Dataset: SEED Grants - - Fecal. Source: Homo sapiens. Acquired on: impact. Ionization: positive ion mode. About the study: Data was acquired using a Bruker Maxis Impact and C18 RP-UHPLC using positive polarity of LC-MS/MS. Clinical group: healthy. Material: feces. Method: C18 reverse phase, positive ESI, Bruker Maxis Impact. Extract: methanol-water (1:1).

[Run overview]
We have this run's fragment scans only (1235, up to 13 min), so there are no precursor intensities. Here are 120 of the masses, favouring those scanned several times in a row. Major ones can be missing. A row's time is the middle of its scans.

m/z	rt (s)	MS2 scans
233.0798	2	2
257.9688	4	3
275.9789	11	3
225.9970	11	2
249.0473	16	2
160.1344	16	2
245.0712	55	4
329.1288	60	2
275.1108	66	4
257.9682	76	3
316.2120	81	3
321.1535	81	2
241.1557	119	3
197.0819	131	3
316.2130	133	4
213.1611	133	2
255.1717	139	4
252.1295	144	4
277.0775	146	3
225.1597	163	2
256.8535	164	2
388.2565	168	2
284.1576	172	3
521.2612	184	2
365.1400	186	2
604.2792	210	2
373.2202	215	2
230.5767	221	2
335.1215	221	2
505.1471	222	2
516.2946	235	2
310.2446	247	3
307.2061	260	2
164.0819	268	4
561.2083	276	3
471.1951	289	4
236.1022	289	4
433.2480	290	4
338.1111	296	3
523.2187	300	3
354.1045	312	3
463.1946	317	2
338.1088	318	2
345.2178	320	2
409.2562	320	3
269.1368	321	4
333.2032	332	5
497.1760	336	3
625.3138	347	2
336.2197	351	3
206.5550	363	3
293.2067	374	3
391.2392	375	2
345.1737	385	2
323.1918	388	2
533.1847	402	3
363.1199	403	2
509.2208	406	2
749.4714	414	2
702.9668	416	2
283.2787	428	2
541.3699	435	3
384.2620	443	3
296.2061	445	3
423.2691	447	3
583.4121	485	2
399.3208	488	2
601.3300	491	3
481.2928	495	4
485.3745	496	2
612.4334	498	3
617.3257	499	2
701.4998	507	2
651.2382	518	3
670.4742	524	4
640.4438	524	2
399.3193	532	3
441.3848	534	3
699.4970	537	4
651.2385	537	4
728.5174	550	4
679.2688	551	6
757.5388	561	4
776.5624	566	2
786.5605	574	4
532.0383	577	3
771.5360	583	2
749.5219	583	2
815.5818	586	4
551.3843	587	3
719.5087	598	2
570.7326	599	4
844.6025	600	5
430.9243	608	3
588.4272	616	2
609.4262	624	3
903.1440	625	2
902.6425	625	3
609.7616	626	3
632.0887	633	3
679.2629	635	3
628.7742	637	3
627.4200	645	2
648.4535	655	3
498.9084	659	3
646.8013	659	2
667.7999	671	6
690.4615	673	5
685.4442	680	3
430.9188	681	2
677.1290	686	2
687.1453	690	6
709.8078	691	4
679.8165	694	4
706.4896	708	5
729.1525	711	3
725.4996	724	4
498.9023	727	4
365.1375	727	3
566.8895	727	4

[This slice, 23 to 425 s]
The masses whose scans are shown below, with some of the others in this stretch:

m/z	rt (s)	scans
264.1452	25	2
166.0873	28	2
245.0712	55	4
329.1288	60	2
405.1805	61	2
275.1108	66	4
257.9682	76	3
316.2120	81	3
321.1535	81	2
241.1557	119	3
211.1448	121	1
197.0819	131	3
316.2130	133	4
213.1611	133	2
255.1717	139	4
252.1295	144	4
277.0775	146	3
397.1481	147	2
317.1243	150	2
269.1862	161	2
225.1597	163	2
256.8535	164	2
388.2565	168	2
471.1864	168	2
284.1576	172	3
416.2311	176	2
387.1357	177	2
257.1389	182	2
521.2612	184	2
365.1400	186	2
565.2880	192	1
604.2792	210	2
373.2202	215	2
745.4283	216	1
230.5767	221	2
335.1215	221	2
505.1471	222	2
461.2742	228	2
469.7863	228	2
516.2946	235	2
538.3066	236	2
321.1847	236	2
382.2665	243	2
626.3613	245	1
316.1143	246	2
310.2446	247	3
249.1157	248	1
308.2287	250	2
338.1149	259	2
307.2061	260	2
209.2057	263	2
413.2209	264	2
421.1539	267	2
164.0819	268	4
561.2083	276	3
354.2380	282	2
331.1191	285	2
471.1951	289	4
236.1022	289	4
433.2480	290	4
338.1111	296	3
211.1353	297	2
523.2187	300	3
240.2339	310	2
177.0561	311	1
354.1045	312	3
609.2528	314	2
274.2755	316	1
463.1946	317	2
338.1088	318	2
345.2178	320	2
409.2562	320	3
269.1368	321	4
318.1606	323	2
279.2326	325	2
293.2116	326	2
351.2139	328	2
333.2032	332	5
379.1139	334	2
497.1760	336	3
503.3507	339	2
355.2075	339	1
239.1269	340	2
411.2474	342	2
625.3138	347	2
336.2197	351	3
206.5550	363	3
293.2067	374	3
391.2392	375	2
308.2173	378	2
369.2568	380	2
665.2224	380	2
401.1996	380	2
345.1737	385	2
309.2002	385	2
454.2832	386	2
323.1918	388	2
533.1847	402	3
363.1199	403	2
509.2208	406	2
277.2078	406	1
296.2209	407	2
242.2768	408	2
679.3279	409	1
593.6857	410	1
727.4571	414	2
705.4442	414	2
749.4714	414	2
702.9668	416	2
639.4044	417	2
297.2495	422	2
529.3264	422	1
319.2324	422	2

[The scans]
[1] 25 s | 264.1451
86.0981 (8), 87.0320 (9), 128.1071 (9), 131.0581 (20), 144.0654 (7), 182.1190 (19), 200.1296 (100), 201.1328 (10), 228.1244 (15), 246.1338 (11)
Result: Ion C11H22NO6+, likely [M+H]+ of C11H21NO6; structure open. Estimated probability 0.96.
Candidates for C11H21NO6 [M+H]+, with the chance of each: CC(C)CC(NCC(=O)C(O)C(O)CO)C(=O)O, p=19%; CC(C)CC(NCC1(O)OCC(O)C1O)C(=O)O (in silico), p=16%; other, p=65%
Assigned peaks: 86.0981 C5H12N+; 128.1071 C7H14NO+; 144.0654 C6H10NO3+; 182.1190 C10H16NO2+; 200.1296 C10H18NO3+ loss of CH2O2 + H2O; 228.1244 C11H18NO4+ loss of 2 H2O; 246.1338 C11H20NO5+ loss of H2O

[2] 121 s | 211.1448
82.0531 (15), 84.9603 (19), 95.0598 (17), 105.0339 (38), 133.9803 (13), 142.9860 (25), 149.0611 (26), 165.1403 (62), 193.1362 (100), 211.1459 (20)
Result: Ion C11H19N2O2+, likely [M+H]+ of C11H18N2O2; structure open. Estimated probability 0.96.
Candidates for C11H18N2O2 [M+H]+, with the chance of each: 8-(1H-imidazol-2-yl)octanoic acid, O=C(O)CCCCCCCc1ncc[nH]1, p=14%; 8-(1H-imidazol-5-yl)octanoic acid, O=C(O)CCCCCCCc1cnc[nH]1, p=7%; 7-(1-methylimidazol-2-yl)heptanoic acid, Cn1ccnc1CCCCCCC(=O)O, p=4%; other, p=75%
Assigned peaks: 95.0598 C5H7N2+; 105.0339 C7H5O+; 165.1403 C10H17N2+ loss of CH2O2; 193.1362 C11H17N2O+ loss of H2O; 211.1459 C11H19N2O2+ (precursor)

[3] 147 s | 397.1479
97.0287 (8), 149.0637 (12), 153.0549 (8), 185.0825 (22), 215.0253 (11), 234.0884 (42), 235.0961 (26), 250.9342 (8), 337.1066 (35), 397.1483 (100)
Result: Ion C17H26NaO9+, likely [M+Na]+ of C17H26O9; structure open. Estimated probability 0.94.
Candidates for C17H26O9 [M+Na]+, with the chance of each: Dihydrosyringin, COc1cc(CCCO)cc(OC)c1OC1OC(CO)C(O)C(O)C1O, p=18%; other, p=82%
Assigned peaks: 97.0287 C5H5O2+; 153.0549 C8H9O3+; 185.0825 C9H13O4+; 397.1483 C17H26NaO9+ (precursor)

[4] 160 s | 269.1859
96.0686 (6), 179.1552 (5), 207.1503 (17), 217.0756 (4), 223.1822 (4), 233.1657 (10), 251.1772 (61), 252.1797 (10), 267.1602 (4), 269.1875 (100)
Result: Best formula C14H24N2O3 as [M+H]+; not identified further.
Assigned peaks: 179.1552 C11H19N2+ loss of C3H6O3; 207.1503 C12H19N2O+ loss of C2H6O2; 223.1822 C13H23N2O+ loss of CH2O2; 233.1657 C14H21N2O+ loss of 2 H2O; 251.1772 C14H23N2O2+ loss of H2O; 269.1875 C14H25N2O3+ (precursor)

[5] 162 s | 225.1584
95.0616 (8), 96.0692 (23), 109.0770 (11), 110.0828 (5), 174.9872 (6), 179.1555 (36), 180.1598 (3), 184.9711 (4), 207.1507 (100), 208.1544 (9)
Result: Ion C12H21N2O2+, likely [M+H]+ of C12H20N2O2; structure open. Estimated probability 0.99.
Candidates for C12H20N2O2 [M+H]+, with the chance of each: 8-(1-methylimidazol-2-yl)octanoic acid, Cn1ccnc1CCCCCCCC(=O)O, p=50%; other, p=50%
Assigned peaks: 95.0616 C5H7N2+; 109.0770 C6H9N2+; 179.1555 C11H19N2+ loss of CH2O2; 207.1507 C12H19N2O+ loss of H2O

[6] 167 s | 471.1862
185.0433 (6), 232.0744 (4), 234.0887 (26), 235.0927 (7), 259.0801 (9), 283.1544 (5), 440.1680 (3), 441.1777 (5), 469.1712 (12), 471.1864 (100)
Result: Ion C20H32NaO11+, likely [M+Na]+ of C20H32O11; structure open. This scan alone may not settle the call. Estimated probability 0.86.
Candidates for C20H32O11 [M+Na]+, with the chance of each: COc1cc(CCCO)cc(OC)c1OC(CO)COC1OC(CO)C(O)C(O)C1O (in silico), p=10%; COc1cc(OC(CO)COC2OC(CO)C(O)C(O)C2O)c(OC)cc1CCCO, p=3%; other, p=87%
Assigned peaks: 441.1777 C19H30NaO10+ loss of CH2O; 471.1864 C20H32NaO11+ (precursor)

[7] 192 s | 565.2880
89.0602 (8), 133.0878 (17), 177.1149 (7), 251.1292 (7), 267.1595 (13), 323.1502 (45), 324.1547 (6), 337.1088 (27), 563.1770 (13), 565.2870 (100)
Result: Best ion formula, uncertain: C24H46NaO13+. Another ion of the same compound would help confirm this. Estimated probability 0.58.
Assigned peaks: 89.0602 C4H9O2+; 133.0878 C6H13O3+; 251.1292 C14H19O4+; 337.1088 C11H22NaO10+; 565.2870 C24H46NaO13+ (precursor)

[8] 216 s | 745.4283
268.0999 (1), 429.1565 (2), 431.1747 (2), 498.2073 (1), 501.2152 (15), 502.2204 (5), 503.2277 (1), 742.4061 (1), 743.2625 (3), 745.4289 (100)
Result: [M+Na]+ of C32H66O17; a weak lead is HO-PEG16-OH, OCCOCCOCCOCCOCCOCCOCCOCCOCCOCCOCCOCCOCCOCCOCCOCCO or something close to it. Another ion of the same compound would help confirm this. Estimated probability 0.61.
Assigned peaks: 429.1565 C14H30NaO13+; 431.1747 C16H31O13+; 501.2152 C18H38NaO14+; 745.4289 C32H66NaO17+ (precursor)

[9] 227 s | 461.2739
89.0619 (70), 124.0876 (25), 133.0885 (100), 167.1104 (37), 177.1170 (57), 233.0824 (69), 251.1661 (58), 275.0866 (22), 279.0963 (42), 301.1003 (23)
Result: Unassigned.

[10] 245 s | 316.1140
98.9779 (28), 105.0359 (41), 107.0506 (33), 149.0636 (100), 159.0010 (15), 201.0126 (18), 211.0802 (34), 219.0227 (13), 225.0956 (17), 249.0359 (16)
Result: Tentative formulas, best first: C16H18N3O2S+ 0.10.

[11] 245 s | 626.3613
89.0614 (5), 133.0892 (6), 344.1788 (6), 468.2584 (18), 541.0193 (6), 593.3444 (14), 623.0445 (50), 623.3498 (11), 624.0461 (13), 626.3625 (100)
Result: Best ion formula, uncertain: C34H49N4O7+. The selected precursor is its M+1 isotope peak.

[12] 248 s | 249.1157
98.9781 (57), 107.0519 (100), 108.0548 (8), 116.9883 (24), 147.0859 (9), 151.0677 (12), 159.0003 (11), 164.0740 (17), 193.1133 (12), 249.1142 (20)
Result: No confident match or formula.

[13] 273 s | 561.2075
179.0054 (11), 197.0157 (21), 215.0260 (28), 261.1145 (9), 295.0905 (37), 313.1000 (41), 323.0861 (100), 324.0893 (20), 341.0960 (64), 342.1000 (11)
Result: Tentative formulas, best first: C27H33N2O11+ 0.30.

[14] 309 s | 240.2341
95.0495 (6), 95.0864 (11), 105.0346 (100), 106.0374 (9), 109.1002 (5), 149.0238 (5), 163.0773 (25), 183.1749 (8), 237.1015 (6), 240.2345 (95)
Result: Best ion formula, uncertain: C15H30NO+.

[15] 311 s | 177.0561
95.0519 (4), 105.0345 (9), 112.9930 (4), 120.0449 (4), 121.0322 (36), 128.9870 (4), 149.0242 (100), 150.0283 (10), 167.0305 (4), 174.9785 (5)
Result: The ion is C10H9O3+. This scan alone may not settle the call. Estimated probability 0.97.
Candidates for C10H10O4 [M+H-H2O]+, with the chance of each: Monoethyl phthalate, CCOC(=O)c1ccccc1C(=O)O, p=32%; other, p=68%
Assigned peaks: 105.0345 C7H5O+ loss of C3H4O2; 149.0242 C8H5O3+ loss of C2H4

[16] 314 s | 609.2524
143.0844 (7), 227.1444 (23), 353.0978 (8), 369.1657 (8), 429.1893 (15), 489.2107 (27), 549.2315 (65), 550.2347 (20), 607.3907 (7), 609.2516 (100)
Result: Ion C28H42NaO13+, likely [M+Na]+ of C28H42O13; structure open. This scan alone may not settle the call. Estimated probability 0.90.
Assigned peaks: 227.1444 C16H19O+; 369.1657 C20H26NaO5+; 429.1893 C22H30NaO7+; 549.2315 C26H38NaO11+ loss of C2H4O2; 609.2516 C28H42NaO13+ (precursor)

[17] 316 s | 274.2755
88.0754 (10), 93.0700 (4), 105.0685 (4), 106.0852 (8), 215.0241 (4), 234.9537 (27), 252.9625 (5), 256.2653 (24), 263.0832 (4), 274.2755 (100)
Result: Best ion formula, uncertain: C16H36NO2+.

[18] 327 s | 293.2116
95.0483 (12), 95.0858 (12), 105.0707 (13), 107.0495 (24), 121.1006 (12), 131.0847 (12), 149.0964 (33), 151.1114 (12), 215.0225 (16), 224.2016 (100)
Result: The ion is C18H29O3+. This scan alone may not settle the call. Estimated probability 0.98.
Assigned peaks: 95.0483 C6H7O+; 95.0858 C7H11+; 105.0707 C8H9+; 107.0495 C7H7O+; 121.1006 C9H13+; 131.0847 C10H11+; 149.0964 C10H13O+; 151.1114 C10H15O+

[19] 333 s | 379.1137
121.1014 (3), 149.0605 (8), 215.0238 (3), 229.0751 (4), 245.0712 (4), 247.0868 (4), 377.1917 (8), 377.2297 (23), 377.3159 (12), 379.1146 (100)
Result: Not annotated.

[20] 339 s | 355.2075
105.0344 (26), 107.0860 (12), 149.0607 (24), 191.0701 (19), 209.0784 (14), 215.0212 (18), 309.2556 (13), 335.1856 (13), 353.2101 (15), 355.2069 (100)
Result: Unassigned.

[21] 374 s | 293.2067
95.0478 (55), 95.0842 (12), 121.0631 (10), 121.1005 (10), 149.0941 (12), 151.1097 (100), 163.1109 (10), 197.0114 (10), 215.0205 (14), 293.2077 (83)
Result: Best ion formula, uncertain: C16H30NaO3+. This scan alone may not settle the call. Estimated probability 0.66.
Assigned peaks: 149.0941 C8H14NaO+; 151.1097 C8H16NaO+; 163.1109 C9H16NaO+; 293.2077 C16H30NaO3+ (precursor)

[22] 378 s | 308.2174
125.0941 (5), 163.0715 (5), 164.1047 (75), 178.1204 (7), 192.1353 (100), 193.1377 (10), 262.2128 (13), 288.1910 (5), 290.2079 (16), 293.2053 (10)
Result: Losses from the precursor: H2O to 290.2079, CH2O2 to 262.2128.

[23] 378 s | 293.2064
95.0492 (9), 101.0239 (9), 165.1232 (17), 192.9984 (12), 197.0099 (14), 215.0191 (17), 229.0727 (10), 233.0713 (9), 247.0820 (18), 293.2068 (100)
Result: Best ion formula, uncertain: C16H30NaO3+. This scan alone may not settle the call.

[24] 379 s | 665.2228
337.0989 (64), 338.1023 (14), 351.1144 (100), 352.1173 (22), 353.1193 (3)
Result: Tentative formulas, best first: C35H37O13+ 0.14.

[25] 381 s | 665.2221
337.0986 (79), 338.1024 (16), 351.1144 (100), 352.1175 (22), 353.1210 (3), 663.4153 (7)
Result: Tentative formulas, best first: C35H37O13+ 0.14.

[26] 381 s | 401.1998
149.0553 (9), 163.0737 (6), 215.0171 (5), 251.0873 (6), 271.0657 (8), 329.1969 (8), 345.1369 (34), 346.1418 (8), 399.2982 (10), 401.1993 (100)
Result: Losses from the precursor: C4H8 to 345.1369.

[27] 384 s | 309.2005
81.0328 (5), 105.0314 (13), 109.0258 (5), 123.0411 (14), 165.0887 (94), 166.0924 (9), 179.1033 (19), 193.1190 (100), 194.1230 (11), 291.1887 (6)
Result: Tentative formulas, best first: C13H29N2O6+ 0.65. Top candidate: [M+H]+ of C13H28N2O6. If C13H29N2O6+: fragment formulas: 291.1887 C13H27N2O5+, 193.1190 C7H17N2O4+, 179.1033 C6H15N2O4+, 165.0887 C5H13N2O4+, 123.0411 C2H7N2O4+, 105.0314 C2H5N2O3+, 81.0328 C5H5O+.

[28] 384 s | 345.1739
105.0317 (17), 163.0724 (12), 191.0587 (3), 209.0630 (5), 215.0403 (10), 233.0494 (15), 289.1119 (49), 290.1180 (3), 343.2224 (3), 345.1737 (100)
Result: Best ion formula, uncertain: C20H25O5+. This spectrum alone may not be enough to confirm it.

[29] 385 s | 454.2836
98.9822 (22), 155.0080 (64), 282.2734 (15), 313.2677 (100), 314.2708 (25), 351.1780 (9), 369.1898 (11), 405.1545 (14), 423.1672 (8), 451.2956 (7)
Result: Best ion formula, uncertain: C24H40NO7+. This spectrum alone may not be enough to confirm it. Some main peaks are unassigned, so the spectrum may be mixed.

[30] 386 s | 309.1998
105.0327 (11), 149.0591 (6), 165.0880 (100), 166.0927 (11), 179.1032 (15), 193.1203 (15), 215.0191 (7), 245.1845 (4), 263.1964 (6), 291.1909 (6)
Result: Tentative formulas, best first: C13H29N2O6+ 0.10.

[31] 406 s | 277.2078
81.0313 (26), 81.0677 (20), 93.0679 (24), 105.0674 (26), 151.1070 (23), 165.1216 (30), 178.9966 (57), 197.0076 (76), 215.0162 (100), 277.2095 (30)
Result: Unassigned.

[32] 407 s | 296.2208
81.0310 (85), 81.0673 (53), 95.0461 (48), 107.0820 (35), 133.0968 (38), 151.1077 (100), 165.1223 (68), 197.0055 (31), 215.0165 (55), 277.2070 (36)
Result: Unassigned.

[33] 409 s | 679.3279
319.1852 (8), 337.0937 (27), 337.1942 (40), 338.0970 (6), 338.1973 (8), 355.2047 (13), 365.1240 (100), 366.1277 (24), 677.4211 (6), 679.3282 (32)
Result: Tentative formulas, best first: C37H47N2O10+ 0.30.

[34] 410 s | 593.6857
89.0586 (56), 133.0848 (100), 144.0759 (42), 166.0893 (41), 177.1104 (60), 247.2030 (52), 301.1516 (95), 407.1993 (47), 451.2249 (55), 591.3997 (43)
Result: Low-mass fragments fit 89.0586 C4H9O2+.

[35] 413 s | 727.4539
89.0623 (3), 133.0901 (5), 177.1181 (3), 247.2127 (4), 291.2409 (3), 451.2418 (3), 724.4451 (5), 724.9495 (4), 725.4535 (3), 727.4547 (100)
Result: Best ion formula, uncertain: C37H68NaO12+. Another ion of the same compound would help confirm this.

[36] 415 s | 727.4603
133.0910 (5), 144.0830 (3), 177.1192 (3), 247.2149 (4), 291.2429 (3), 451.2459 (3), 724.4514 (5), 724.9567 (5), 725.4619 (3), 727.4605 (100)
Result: Best ion formula, uncertain: C37H68NaO12+. Another ion of the same compound would help confirm this.

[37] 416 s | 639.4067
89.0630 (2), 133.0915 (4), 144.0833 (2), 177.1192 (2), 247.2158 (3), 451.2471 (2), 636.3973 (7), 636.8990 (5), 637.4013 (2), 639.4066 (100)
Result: Best ion formula, uncertain: C33H60NaO10+. Another ion of the same compound would help confirm this.

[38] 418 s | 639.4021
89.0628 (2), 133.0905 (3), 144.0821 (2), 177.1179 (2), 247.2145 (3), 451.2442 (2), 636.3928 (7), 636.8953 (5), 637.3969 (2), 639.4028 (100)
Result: Best ion formula, uncertain: C33H60NaO10+. Another ion of the same compound would help confirm this.

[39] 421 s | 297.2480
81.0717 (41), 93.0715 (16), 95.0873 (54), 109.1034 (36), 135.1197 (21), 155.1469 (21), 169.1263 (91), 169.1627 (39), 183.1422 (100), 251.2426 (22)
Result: Losses from the precursor: CH2O2 to 251.2426. Low-mass fragments fit 95.0873 C7H11+, 93.0715 C7H9+, 81.0717 C6H9+.

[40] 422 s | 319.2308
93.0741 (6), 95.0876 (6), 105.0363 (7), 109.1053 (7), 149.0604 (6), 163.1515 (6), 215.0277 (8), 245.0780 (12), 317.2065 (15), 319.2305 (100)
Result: Best ion formula, uncertain: C20H31O3+. This scan alone may not settle the call.

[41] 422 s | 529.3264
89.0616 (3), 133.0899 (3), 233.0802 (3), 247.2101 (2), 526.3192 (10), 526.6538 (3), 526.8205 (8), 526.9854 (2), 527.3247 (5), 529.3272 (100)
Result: The ion is C26H51NaO7P+. Another ion of the same compound would help confirm this.

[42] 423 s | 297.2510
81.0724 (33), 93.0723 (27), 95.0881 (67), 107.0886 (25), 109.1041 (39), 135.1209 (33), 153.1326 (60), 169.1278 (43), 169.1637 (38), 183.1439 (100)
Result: Unknown.

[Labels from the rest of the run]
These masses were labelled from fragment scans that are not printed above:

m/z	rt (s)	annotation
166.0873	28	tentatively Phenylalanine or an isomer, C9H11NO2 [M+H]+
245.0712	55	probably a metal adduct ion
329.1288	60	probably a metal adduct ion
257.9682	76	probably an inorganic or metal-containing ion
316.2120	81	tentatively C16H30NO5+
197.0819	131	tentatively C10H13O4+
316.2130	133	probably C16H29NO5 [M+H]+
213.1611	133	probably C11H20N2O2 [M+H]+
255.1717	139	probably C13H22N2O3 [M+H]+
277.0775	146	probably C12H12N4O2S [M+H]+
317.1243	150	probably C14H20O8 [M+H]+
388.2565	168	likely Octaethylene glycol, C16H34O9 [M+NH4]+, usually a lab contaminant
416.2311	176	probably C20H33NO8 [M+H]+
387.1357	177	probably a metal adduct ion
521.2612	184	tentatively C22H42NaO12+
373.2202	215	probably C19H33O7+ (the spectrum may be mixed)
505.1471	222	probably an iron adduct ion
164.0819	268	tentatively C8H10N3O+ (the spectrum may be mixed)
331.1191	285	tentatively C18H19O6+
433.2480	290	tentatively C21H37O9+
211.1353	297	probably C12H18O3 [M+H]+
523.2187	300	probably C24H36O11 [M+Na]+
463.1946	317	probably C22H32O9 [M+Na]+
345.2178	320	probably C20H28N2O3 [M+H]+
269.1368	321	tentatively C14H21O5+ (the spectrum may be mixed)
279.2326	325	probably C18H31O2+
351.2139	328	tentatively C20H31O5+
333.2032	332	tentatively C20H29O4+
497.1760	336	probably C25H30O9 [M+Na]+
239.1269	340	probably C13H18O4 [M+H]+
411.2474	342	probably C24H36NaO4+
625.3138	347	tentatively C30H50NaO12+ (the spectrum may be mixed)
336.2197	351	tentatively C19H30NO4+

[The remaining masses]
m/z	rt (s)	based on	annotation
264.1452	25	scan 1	probably C11H21NO6 [M+H]+
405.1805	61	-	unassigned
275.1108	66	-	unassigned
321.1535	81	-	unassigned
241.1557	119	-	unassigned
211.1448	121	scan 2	probably C11H18N2O2 [M+H]+
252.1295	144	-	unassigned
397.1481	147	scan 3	probably C17H26O9 [M+Na]+
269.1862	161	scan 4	probably C14H24N2O3 [M+H]+
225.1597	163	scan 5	probably C12H20N2O2 [M+H]+
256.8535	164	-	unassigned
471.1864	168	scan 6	probably C20H32O11 [M+Na]+
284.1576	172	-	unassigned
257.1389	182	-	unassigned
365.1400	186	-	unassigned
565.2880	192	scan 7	tentatively C24H46NaO13+
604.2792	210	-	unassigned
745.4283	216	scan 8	tentatively HO-PEG16-OH or an isomer, C32H66O17 [M+Na]+, usually a lab contaminant
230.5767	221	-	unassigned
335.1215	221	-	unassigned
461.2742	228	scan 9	unassigned
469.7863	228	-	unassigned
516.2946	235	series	likely a PEG-type polymer or detergent, in a series with steps of C2H4O
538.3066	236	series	likely a PEG-type polymer or detergent, in a series with steps of C2H4O
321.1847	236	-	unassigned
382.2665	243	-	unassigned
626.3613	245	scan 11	perhaps an isotope peak of C34H49N4O7+, in a PEG-type series, so probably a contaminant
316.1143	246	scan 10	unassigned
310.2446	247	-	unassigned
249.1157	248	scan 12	unassigned
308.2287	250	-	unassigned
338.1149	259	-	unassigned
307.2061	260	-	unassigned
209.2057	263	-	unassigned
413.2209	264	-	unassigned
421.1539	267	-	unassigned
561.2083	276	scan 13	unassigned
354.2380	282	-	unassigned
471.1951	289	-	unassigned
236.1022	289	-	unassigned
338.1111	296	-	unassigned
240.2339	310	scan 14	tentatively C15H30NO+
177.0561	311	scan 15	probably C10H9O3+
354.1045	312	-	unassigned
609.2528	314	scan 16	probably C28H42O13 [M+Na]+
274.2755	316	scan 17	tentatively C16H36NO2+
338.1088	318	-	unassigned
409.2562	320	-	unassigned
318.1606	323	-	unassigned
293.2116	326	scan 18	probably C18H29O3+
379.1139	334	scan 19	unassigned
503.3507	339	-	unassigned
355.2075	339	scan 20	unassigned
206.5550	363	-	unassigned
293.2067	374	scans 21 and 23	tentatively C16H30NaO3+
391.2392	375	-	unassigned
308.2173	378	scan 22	unassigned
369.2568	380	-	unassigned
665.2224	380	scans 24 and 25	unassigned
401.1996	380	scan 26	unassigned
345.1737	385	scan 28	tentatively C20H25O5+
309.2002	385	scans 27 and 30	unassigned
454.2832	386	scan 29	tentatively C24H40NO7+ (the spectrum may be mixed)
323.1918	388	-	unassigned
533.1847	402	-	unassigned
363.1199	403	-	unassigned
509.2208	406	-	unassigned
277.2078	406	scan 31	unassigned
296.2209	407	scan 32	unassigned
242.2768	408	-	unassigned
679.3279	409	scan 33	unassigned
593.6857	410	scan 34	unassigned
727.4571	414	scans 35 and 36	tentatively C37H68NaO12+, in a PEG-type series, so probably a contaminant
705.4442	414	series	likely a PEG-type polymer or detergent, in a series with steps of C2H4O
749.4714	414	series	likely a PEG-type polymer or detergent, in a series with steps of C2H4O
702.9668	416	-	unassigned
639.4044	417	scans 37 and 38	tentatively C33H60NaO10+
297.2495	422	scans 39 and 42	unassigned
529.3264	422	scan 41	probably C26H51NaO7P+
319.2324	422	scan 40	tentatively C20H31O3+